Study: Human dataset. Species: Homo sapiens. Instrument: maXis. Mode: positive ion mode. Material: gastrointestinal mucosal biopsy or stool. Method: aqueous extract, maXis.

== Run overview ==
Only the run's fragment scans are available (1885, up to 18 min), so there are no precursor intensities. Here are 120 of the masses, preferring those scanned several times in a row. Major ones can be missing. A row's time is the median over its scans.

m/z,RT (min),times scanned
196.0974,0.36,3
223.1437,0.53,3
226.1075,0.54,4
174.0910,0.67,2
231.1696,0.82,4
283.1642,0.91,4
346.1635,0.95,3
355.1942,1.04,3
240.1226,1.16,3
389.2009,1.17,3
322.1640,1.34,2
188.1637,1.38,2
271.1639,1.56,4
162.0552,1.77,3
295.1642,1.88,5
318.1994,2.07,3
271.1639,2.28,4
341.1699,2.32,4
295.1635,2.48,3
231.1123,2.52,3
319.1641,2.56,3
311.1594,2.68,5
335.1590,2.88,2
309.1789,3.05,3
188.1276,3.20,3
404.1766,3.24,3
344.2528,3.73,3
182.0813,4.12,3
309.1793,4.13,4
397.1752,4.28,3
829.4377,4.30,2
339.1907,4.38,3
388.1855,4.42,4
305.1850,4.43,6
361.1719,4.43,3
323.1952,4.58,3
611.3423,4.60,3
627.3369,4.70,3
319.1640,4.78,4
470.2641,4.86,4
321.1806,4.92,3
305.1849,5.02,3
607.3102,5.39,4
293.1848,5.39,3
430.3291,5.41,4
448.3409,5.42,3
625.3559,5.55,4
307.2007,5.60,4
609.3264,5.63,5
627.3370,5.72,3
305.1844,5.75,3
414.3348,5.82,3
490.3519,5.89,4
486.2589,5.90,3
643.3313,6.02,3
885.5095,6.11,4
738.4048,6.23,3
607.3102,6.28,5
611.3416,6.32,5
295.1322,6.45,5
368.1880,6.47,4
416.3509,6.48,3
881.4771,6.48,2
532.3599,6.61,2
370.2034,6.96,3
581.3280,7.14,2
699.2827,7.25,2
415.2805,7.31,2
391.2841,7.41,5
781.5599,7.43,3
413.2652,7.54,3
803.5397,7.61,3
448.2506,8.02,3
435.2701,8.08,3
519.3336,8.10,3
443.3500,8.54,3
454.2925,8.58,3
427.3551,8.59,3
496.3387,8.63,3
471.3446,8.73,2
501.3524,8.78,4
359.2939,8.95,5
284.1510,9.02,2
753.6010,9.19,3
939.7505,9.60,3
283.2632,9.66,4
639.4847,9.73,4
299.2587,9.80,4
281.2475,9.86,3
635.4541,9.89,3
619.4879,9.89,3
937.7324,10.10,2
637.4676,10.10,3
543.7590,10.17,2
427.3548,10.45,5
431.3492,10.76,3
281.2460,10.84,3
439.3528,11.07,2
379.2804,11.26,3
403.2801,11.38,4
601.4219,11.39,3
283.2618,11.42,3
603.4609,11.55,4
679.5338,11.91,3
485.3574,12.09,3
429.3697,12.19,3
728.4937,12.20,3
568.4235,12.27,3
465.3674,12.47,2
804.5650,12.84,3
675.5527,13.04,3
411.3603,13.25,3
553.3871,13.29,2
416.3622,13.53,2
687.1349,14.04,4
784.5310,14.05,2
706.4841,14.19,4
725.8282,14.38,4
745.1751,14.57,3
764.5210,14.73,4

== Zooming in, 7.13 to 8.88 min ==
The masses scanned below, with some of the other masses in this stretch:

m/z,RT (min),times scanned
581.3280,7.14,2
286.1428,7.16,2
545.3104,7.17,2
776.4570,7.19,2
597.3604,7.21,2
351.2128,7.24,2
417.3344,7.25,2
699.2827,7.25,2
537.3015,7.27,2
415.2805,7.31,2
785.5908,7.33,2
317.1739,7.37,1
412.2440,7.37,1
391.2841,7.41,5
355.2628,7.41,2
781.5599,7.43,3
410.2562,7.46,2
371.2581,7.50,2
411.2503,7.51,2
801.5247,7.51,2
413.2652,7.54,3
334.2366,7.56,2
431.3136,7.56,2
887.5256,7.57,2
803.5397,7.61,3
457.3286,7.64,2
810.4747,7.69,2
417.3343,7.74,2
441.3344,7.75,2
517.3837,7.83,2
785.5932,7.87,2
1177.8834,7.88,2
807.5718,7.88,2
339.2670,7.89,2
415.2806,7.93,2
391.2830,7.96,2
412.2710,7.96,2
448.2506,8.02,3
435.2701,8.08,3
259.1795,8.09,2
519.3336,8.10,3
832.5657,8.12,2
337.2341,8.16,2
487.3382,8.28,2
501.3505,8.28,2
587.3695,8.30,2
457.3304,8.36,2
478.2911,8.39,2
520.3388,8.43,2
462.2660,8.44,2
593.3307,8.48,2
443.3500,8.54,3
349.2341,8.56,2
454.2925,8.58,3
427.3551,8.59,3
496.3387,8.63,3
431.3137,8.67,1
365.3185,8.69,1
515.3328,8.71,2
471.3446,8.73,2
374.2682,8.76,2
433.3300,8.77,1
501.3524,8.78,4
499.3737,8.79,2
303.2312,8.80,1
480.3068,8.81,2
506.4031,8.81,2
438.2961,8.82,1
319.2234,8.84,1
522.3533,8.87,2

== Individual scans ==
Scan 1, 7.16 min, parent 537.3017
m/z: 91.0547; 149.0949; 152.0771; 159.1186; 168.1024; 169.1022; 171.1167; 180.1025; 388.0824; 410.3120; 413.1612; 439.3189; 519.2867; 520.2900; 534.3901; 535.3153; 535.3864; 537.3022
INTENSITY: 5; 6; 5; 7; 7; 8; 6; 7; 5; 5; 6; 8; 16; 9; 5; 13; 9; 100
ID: Small ions: 171.1167 C13H15+, 169.1022 C13H13+, 91.0547 C7H7+.

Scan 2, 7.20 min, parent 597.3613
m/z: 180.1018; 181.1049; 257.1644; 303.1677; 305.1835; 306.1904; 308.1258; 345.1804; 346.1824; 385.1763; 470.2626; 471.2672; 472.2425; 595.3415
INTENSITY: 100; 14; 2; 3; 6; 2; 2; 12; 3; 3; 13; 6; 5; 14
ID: [M+H]+ of C33H48N4O6; a weak lead is Stercobilinogen, CCC1C(=O)NC(Cc2[nH]c(Cc3[nH]c(CC4NC(=O)C(C)C4CC)c(C)c3CCC(=O)O)c(CCC(=O)O)c2C)C1C or something close to it. Class: Tetrapyrroles and derivatives.
Candidates for C33H48N4O6 [M+H]+, with the chance of each:
- Stercobilinogen, CCC1C(=O)NC(Cc2[nH]c(Cc3[nH]c(CC4NC(=O)C(C)C4CC)c(C)c3CCC(=O)O)c(CCC(=O)O)c2C)C1C: 0.48
- none of these: 0.52
Peaks:
- 180.1018 C10H14NO2+
- 345.1804 C19H25N2O4+
- 470.2626 C26H36N3O5+
- 472.2425 C25H34N3O6+

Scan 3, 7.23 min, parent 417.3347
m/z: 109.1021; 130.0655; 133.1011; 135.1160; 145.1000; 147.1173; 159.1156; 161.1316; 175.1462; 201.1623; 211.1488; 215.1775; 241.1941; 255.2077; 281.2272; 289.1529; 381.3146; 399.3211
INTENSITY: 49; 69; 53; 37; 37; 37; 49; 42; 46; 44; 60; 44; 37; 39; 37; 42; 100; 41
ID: The ion is C27H45O3+. This scan alone may not settle the call.

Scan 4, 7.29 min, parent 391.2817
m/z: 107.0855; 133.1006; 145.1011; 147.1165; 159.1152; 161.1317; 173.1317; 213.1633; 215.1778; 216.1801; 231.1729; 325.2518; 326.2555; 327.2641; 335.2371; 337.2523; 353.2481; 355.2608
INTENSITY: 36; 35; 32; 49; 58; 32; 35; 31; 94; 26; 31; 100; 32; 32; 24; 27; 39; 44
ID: The ion is C24H39O4+. Possibly formed in the source.
Peaks:
- 107.0855 C8H11+
- 133.1006 C10H13+
- 145.1011 C11H13+
- 147.1165 C11H15+
- 161.1317 C12H17+
- 173.1317 C13H17+
- 213.1633 C16H21+
- 231.1729 C16H23O+
- 325.2518 C23H33O+
- 337.2523 C24H33O+ (3 H2O lost)

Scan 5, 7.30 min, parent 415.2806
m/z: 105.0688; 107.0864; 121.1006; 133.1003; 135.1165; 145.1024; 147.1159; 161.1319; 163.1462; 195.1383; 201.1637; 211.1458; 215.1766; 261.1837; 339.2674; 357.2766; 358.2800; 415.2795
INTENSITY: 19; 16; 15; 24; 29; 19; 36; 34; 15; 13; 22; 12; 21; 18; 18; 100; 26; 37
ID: [M+Na]+ of C24H40O4; probably ChenoDeoxyCholic acid, CC(CCC(=O)O)C1CCC2C3C(O)CC4CC(O)CCC4(C)C3CCC12C or a near isomer.
Peaks:
- 107.0864 C8H11+
- 121.1006 C9H13+
- 133.1003 C10H13+
- 135.1165 C10H15+
- 147.1159 C11H15+
- 161.1319 C12H17+
- 195.1383 C12H19O2+
- 201.1637 C15H21+
- 415.2795 C24H40NaO4+ (precursor)

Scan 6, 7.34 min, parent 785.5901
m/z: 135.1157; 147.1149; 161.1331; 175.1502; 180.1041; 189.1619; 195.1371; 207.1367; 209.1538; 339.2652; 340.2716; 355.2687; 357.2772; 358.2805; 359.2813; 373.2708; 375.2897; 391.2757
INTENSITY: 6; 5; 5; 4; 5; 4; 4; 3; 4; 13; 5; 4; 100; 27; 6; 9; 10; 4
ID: Comes out with scan 5, and together they fit one molecule, C24H40O4, as [M+Na]+ there and [2M+H]+ here. So this ion is probably C48H81O8+.
Peaks:
- 161.1331 C12H17+
- 357.2772 C24H37O2+
- 375.2897 C24H39O3+

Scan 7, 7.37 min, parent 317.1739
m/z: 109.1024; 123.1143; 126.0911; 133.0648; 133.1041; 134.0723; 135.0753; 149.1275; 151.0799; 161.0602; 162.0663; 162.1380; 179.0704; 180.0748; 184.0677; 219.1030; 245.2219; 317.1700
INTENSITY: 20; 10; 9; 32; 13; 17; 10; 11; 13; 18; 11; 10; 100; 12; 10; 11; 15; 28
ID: The ion is C19H25O4+.
Peaks:
- 133.0648 C9H9O+
- 134.0723 C9H10O+•
- 161.0602 C10H9O2+
- 179.0704 C10H11O3+
- 219.1030 C13H15O3+ (C6H10O lost)

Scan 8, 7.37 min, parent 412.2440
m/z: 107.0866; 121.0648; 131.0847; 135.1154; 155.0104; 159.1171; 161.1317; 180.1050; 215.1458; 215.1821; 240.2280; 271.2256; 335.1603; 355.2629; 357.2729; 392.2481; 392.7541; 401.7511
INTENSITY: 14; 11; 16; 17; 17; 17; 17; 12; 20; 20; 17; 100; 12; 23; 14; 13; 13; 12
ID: lysophosphatidylethanolamine; LPE 13:0; C18H38NO7P; [M+H]+.
Peaks:
- 121.0648 C8H9O+
- 131.0847 C10H11+
- 155.0104 C3H8O5P+
- 159.1171 C12H15+
- 161.1317 C12H17+
- 271.2256 C16H31O3+
- 335.1603 C15H28O6P+

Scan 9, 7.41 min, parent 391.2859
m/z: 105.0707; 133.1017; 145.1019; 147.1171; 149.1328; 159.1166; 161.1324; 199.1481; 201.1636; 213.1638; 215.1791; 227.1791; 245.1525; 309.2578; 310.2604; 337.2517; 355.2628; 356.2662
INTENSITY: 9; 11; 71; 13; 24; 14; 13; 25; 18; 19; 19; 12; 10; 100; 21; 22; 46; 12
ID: Tentatively 12-Ketolithocholic acid, CC(CCC(=O)O)C1CCC2C3CCC4CC(O)CCC4(C)C3CC(=O)C12C (C24H38O4, [M+H]+). Class: Steroids and steroid derivatives.
Candidates for C24H38O4 [M+H]+, with the chance of each:
- 12-Ketolithocholic acid, CC(CCC(=O)O)C1CCC2C3CCC4CC(O)CCC4(C)C3CC(=O)C12C: 0.56
- CC(CC(O)C(=O)O)C1CCC2C3CCC4CCCCC4(C)C3CC(=O)C12C: 0.05
- 7beta-Hydroxy-12-oxo-5beta-cholan-24-oic Acid, CC(CCC(=O)O)C1CCC2C3C(O)CC4CCCCC4(C)C3CC(=O)C12C: 0.04
- none of these: 0.35
Peaks:
- 105.0707 C8H9+
- 133.1017 C10H13+
- 145.1019 C11H13+
- 147.1171 C11H15+
- 149.1328 C11H17+
- 159.1166 C12H15+
- 161.1324 C12H17+
- 199.1481 C15H19+
- 201.1636 C15H21+
- 213.1638 C16H21+
- 215.1791 C16H23+
- 227.1791 C17H23+
- 245.1525 C16H21O2+
- 309.2578 C23H33+
- 337.2517 C24H33O+ (3 H2O lost)
- 355.2628 C24H35O2+ (2 H2O lost)

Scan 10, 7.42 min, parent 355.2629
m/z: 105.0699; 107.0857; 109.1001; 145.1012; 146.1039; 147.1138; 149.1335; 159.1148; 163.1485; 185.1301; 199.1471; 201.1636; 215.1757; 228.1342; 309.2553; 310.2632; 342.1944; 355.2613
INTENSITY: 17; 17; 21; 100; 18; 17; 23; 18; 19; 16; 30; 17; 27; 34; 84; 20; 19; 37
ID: Appears at about the same time as scan 9, and together they fit one molecule, C24H38O4, as [M+H]+ there and [M+H-2H2O]+ here. The ion is then C24H35O2+.

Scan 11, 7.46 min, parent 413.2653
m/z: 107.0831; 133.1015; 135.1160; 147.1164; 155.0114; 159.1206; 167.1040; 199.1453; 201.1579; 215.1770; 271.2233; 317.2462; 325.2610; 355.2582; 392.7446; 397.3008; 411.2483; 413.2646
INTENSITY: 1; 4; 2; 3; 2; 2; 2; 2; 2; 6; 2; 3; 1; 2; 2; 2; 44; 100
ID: Likely formula C24H38O4 ([M+Na]+, ion C24H38NaO4+).

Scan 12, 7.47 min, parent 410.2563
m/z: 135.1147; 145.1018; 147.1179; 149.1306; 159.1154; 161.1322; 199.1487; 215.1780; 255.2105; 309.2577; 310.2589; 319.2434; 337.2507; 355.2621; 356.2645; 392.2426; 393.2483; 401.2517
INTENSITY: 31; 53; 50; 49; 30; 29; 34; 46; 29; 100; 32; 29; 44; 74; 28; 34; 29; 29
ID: Small ions: 161.1322 C12H17+, 147.1179 C11H15+, 145.1018 C11H13+.

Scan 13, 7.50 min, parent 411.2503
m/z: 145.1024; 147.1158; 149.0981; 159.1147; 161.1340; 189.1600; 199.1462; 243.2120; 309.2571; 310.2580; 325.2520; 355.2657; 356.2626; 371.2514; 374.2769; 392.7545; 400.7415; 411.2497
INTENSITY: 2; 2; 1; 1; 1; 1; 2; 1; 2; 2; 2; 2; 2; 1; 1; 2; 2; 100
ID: Ion formula probably C24H36NaO4+. This scan alone may not settle the call.

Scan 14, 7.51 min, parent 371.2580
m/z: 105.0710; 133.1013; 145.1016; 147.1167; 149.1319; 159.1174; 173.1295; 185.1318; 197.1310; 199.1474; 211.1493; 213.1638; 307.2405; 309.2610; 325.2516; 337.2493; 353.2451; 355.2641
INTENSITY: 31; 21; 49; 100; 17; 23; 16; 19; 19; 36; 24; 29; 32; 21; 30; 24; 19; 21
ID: The ion is C24H35O3+.
Peaks:
- 133.1013 C10H13+
- 145.1016 C11H13+
- 147.1167 C11H15+
- 149.1319 C11H17+
- 159.1174 C12H15+
- 185.1318 C14H17+
- 199.1474 C15H19+
- 211.1493 C16H19+
- 213.1638 C16H21+
- 307.2405 C23H31+ (CH2O2 + H2O lost)
- 325.2516 C23H33O+ (CH2O2 lost)

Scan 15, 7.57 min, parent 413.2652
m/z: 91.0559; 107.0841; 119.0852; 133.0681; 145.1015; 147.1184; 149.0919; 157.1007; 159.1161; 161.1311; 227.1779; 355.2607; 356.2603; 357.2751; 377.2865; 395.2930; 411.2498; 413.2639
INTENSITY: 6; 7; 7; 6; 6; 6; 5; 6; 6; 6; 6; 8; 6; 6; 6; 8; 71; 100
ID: The ion is C24H38NaO4+.

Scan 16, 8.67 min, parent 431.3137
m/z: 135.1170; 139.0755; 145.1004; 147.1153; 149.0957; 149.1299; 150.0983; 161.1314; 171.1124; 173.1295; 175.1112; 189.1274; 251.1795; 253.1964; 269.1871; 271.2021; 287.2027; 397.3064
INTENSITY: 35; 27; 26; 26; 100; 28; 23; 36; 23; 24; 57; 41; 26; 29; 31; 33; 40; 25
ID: Ion formula probably C27H43O4+.

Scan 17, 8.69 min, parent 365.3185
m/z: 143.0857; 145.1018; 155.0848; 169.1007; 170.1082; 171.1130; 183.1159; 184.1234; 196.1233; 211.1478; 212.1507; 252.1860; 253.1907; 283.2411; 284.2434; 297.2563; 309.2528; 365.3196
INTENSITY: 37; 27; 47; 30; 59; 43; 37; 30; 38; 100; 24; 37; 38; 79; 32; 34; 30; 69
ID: Ion formula probably C27H41+.
Candidates, with the chance of each:
- Cc1cc2c(c3c1C(C(C)CCCC(C)C)CC3)CCC1CC(O)CCC21C as [M+H-H2O]+: 0.09
- Cc1c2c(cc3c1CCC1(C)C3CCC1C(C)CCCC(C)C)C=CCC2 as [M+H]+: 0.05
- none of these: 0.86
Peaks:
- 143.0857 C11H11+
- 145.1018 C11H13+
- 155.0848 C12H11+
- 169.1007 C13H13+
- 170.1082 C13H14+•
- 183.1159 C14H15+
- 211.1478 C16H19+
- 252.1860 C19H24+•
- 283.2411 C21H31+ (C6H10 lost)
- 297.2563 C22H33+ (C5H8 lost)
- 365.3196 C27H41+ (precursor)

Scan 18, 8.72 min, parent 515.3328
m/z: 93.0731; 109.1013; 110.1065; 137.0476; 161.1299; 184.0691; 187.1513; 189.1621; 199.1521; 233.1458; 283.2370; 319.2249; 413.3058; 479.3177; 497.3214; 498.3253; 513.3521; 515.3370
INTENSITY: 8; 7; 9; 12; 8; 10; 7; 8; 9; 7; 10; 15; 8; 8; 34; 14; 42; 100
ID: Ion formula probably C29H48NaO6+. This scan alone may not settle the call.

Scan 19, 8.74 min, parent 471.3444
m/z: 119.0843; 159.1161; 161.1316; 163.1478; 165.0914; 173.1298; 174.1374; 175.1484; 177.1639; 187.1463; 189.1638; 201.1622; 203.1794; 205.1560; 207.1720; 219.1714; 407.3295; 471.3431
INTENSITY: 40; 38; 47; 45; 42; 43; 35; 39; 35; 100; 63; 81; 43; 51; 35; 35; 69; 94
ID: Precursor loses CH2O2 + H2O to 407.3295. Small ions: 163.1478 C12H19+, 159.1161 C12H15+.

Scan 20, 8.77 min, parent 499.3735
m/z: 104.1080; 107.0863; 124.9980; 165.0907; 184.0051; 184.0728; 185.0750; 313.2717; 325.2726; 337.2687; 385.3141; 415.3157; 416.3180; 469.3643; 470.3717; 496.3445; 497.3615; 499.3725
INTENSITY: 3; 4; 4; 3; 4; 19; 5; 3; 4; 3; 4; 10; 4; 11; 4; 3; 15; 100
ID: Precursor loses CH2O to 469.3643. Small ions: 107.0863 C8H11+, 104.1080 C5H14NO+.

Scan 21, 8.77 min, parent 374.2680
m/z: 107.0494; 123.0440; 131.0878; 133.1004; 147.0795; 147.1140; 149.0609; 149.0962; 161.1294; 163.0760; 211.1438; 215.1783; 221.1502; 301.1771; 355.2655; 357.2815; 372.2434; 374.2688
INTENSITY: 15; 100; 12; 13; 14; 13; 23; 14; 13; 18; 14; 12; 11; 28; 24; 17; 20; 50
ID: Ion formula probably C23H36NO3+.
Peaks:
- 107.0494 C7H7O+
- 123.0440 C7H7O2+
- 133.1004 C10H13+
- 147.0795 C10H11O+
- 149.0962 C10H13O+
- 163.0760 C10H11O2+
- 215.1783 C16H23+
- 374.2688 C23H36NO3+ (precursor)

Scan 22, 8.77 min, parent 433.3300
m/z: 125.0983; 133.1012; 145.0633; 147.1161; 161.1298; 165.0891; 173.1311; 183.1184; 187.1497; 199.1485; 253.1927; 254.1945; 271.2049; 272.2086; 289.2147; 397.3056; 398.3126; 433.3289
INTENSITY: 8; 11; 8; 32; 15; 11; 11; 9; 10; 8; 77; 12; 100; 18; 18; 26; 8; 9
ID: The ion is C27H45O4+. This scan alone may not settle the call.

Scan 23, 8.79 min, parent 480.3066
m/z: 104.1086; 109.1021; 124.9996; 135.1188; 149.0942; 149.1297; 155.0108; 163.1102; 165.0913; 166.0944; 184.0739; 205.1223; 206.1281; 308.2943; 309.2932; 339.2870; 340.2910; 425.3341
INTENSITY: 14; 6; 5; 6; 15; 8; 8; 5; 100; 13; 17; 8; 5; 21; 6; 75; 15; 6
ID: The ion is C23H47NO7P+. This scan alone may not settle the call.
Peaks:
- 109.1021 C8H13+
- 124.9996 C2H6O4P+
- 155.0108 C3H8O5P+
- 165.0913 C10H13O2+
- 184.0739 C5H15NO4P+
- 205.1223 C13H17O2+
- 308.2943 C20H38NO+

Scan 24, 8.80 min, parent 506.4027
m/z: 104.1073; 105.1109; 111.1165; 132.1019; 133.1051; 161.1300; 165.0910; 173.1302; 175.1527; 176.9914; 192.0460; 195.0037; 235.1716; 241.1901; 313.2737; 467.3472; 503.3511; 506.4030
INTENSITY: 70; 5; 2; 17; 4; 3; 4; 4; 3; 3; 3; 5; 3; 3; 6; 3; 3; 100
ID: Ranked ion formulas (unconfirmed): C27H56NO7+ 0.53. Assuming C27H56NO7+: fragment formulas: 313.2737 C19H37O3+, 165.0910 C10H13O2+.

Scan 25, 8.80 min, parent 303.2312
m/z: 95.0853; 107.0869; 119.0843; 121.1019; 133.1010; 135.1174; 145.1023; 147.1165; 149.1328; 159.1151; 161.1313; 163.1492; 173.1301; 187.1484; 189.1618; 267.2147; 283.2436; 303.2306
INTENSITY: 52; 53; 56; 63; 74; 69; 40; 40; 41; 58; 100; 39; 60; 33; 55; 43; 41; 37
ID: The ion is C20H31O2+.

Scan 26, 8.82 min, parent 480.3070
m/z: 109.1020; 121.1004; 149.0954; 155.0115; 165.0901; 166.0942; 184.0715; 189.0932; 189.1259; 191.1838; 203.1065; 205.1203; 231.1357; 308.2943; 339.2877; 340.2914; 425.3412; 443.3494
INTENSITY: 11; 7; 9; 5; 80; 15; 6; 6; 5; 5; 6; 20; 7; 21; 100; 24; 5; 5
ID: The ion is C23H47NO7P+. This scan alone may not settle the call.
Peaks:
- 109.1020 C8H13+
- 121.1004 C9H13+
- 149.0954 C10H13O+
- 165.0901 C10H13O2+
- 203.1065 C13H15O2+
- 308.2943 C20H38NO+
- 339.2877 C21H39O3+

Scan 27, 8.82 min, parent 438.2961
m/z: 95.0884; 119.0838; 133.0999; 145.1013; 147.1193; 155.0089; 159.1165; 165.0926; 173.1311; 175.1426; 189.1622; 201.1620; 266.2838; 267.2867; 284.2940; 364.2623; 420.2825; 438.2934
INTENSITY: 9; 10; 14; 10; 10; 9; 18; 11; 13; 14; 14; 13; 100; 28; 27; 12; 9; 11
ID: Tentatively the lipid LPE O-16:1 (C21H44NO6P, [M+H]+). This scan alone may not settle the call.
Peaks:
- 145.1013 C11H13+
- 159.1165 C12H15+
- 266.2838 C18H36N+
- 284.2940 C18H38NO+
- 364.2623 C18H39NO4P+ (C3H6O2 lost)
- 438.2934 C21H45NO6P+ (precursor)

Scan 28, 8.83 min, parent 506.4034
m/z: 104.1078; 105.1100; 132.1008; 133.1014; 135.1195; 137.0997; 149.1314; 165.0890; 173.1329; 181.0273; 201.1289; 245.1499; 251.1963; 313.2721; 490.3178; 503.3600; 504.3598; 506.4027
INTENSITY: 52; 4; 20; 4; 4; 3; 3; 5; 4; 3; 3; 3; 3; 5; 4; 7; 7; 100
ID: Small ions: 173.1329 C13H17+, 104.1078 C5H14NO+.

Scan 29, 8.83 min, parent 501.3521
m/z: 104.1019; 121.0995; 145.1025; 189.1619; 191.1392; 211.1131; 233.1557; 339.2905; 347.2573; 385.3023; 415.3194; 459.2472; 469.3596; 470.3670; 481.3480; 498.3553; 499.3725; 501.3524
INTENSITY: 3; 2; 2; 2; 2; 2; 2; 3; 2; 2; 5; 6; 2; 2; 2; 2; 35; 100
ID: No annotation.

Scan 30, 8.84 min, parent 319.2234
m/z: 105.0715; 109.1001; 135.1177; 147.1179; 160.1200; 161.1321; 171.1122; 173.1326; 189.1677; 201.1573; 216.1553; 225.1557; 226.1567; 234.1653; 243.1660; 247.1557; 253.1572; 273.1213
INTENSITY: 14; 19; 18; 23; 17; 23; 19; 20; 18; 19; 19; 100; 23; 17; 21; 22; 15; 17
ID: Small ions: 147.1179 C11H15+, 135.1177 C10H15+.

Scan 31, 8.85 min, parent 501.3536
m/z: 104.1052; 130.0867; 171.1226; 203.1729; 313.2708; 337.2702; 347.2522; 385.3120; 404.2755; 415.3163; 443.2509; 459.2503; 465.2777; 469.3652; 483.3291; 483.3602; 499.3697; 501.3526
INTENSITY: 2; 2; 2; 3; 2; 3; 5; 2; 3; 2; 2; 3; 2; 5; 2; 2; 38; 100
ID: Small ions: 130.0867 C6H12NO2+.

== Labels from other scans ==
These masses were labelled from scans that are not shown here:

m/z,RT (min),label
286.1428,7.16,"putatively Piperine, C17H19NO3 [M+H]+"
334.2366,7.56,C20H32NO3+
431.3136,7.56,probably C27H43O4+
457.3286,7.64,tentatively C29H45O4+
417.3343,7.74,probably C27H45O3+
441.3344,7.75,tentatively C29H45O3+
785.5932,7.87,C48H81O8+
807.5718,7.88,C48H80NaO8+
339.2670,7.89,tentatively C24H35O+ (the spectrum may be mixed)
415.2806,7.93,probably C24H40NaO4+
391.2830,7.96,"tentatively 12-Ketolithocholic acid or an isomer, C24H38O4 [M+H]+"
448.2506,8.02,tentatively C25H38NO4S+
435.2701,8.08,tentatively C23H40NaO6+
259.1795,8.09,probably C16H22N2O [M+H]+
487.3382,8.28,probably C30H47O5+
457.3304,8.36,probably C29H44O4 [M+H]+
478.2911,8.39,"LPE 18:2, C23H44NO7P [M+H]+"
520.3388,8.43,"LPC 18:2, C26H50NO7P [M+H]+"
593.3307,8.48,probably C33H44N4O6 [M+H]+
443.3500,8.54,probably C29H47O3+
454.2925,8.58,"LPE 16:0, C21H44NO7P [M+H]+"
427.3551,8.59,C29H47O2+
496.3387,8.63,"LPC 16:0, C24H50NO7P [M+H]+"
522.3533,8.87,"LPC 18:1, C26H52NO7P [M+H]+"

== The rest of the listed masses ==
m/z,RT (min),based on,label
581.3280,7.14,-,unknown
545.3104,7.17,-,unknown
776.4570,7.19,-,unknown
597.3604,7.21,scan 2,"tentatively Stercobilinogen or an isomer, C33H48N4O6 [M+H]+"
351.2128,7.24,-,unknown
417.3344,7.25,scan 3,probably C27H45O3+
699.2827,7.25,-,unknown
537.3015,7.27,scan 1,unknown
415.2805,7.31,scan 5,"likely ChenoDeoxyCholic acid or an isomer, C24H40O4 [M+Na]+"
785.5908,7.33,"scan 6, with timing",probably [2M+H]+ of the molecule that gives 415.2805 (likely ChenoDeoxyCholic acid or an isomer)
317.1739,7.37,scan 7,C19H25O4+
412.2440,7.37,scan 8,"LPE 13:0, C18H38NO7P [M+H]+"
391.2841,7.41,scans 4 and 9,"tentatively 12-Ketolithocholic acid, C24H38O4 [M+H]+"
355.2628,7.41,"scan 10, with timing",probably [M+H-2H2O]+ of the molecule that gives 391.2841 (tentatively 12-Ketolithocholic acid)
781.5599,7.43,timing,probably [2M+H]+ of the molecule that gives 391.2841 (tentatively 12-Ketolithocholic acid)
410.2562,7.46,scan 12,unknown
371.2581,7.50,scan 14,C24H35O3+
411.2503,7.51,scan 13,tentatively C24H36NaO4+
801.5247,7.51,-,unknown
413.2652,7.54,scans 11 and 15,probably C24H38O4 [M+Na]+
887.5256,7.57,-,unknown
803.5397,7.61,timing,probably [2M+Na]+ of the molecule that gives 413.2652 (C24H38O4)
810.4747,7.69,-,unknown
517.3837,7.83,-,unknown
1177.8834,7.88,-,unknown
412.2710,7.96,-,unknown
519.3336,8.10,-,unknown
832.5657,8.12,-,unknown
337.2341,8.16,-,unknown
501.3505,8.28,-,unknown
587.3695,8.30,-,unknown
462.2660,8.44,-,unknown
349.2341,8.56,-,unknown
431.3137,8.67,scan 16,tentatively C27H43O4+
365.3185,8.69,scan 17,tentatively C27H41+
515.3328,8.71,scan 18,tentatively C29H48NaO6+
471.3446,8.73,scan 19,unknown
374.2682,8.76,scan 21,tentatively C23H36NO3+
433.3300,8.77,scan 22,probably C27H45O4+
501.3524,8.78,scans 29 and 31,unknown
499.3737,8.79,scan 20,unknown
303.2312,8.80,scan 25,probably C20H31O2+
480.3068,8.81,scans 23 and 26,probably C23H47NO7P+
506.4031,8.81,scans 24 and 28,unknown
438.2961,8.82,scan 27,"tentatively LPE O-16:1, C21H44NO6P [M+H]+"
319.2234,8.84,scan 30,unknown

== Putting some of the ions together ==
- At 7.31 min, 2 masses probably come from one molecule, likely ChenoDeoxyCholic acid or an isomer (C24H40O4): 415.2805 [M+Na]+ and 785.5908 [2M+H]+.
- At 7.41 min, 3 masses probably come from one molecule, tentatively 12-Ketolithocholic acid (C24H38O4): 391.2841 [M+H]+, 355.2628 [M+H-2H2O]+ and 781.5599 [2M+H]+.
- At 7.54 min, 2 masses probably come from one molecule, C24H38O4: 413.2652 [M+Na]+ and 803.5397 [2M+Na]+.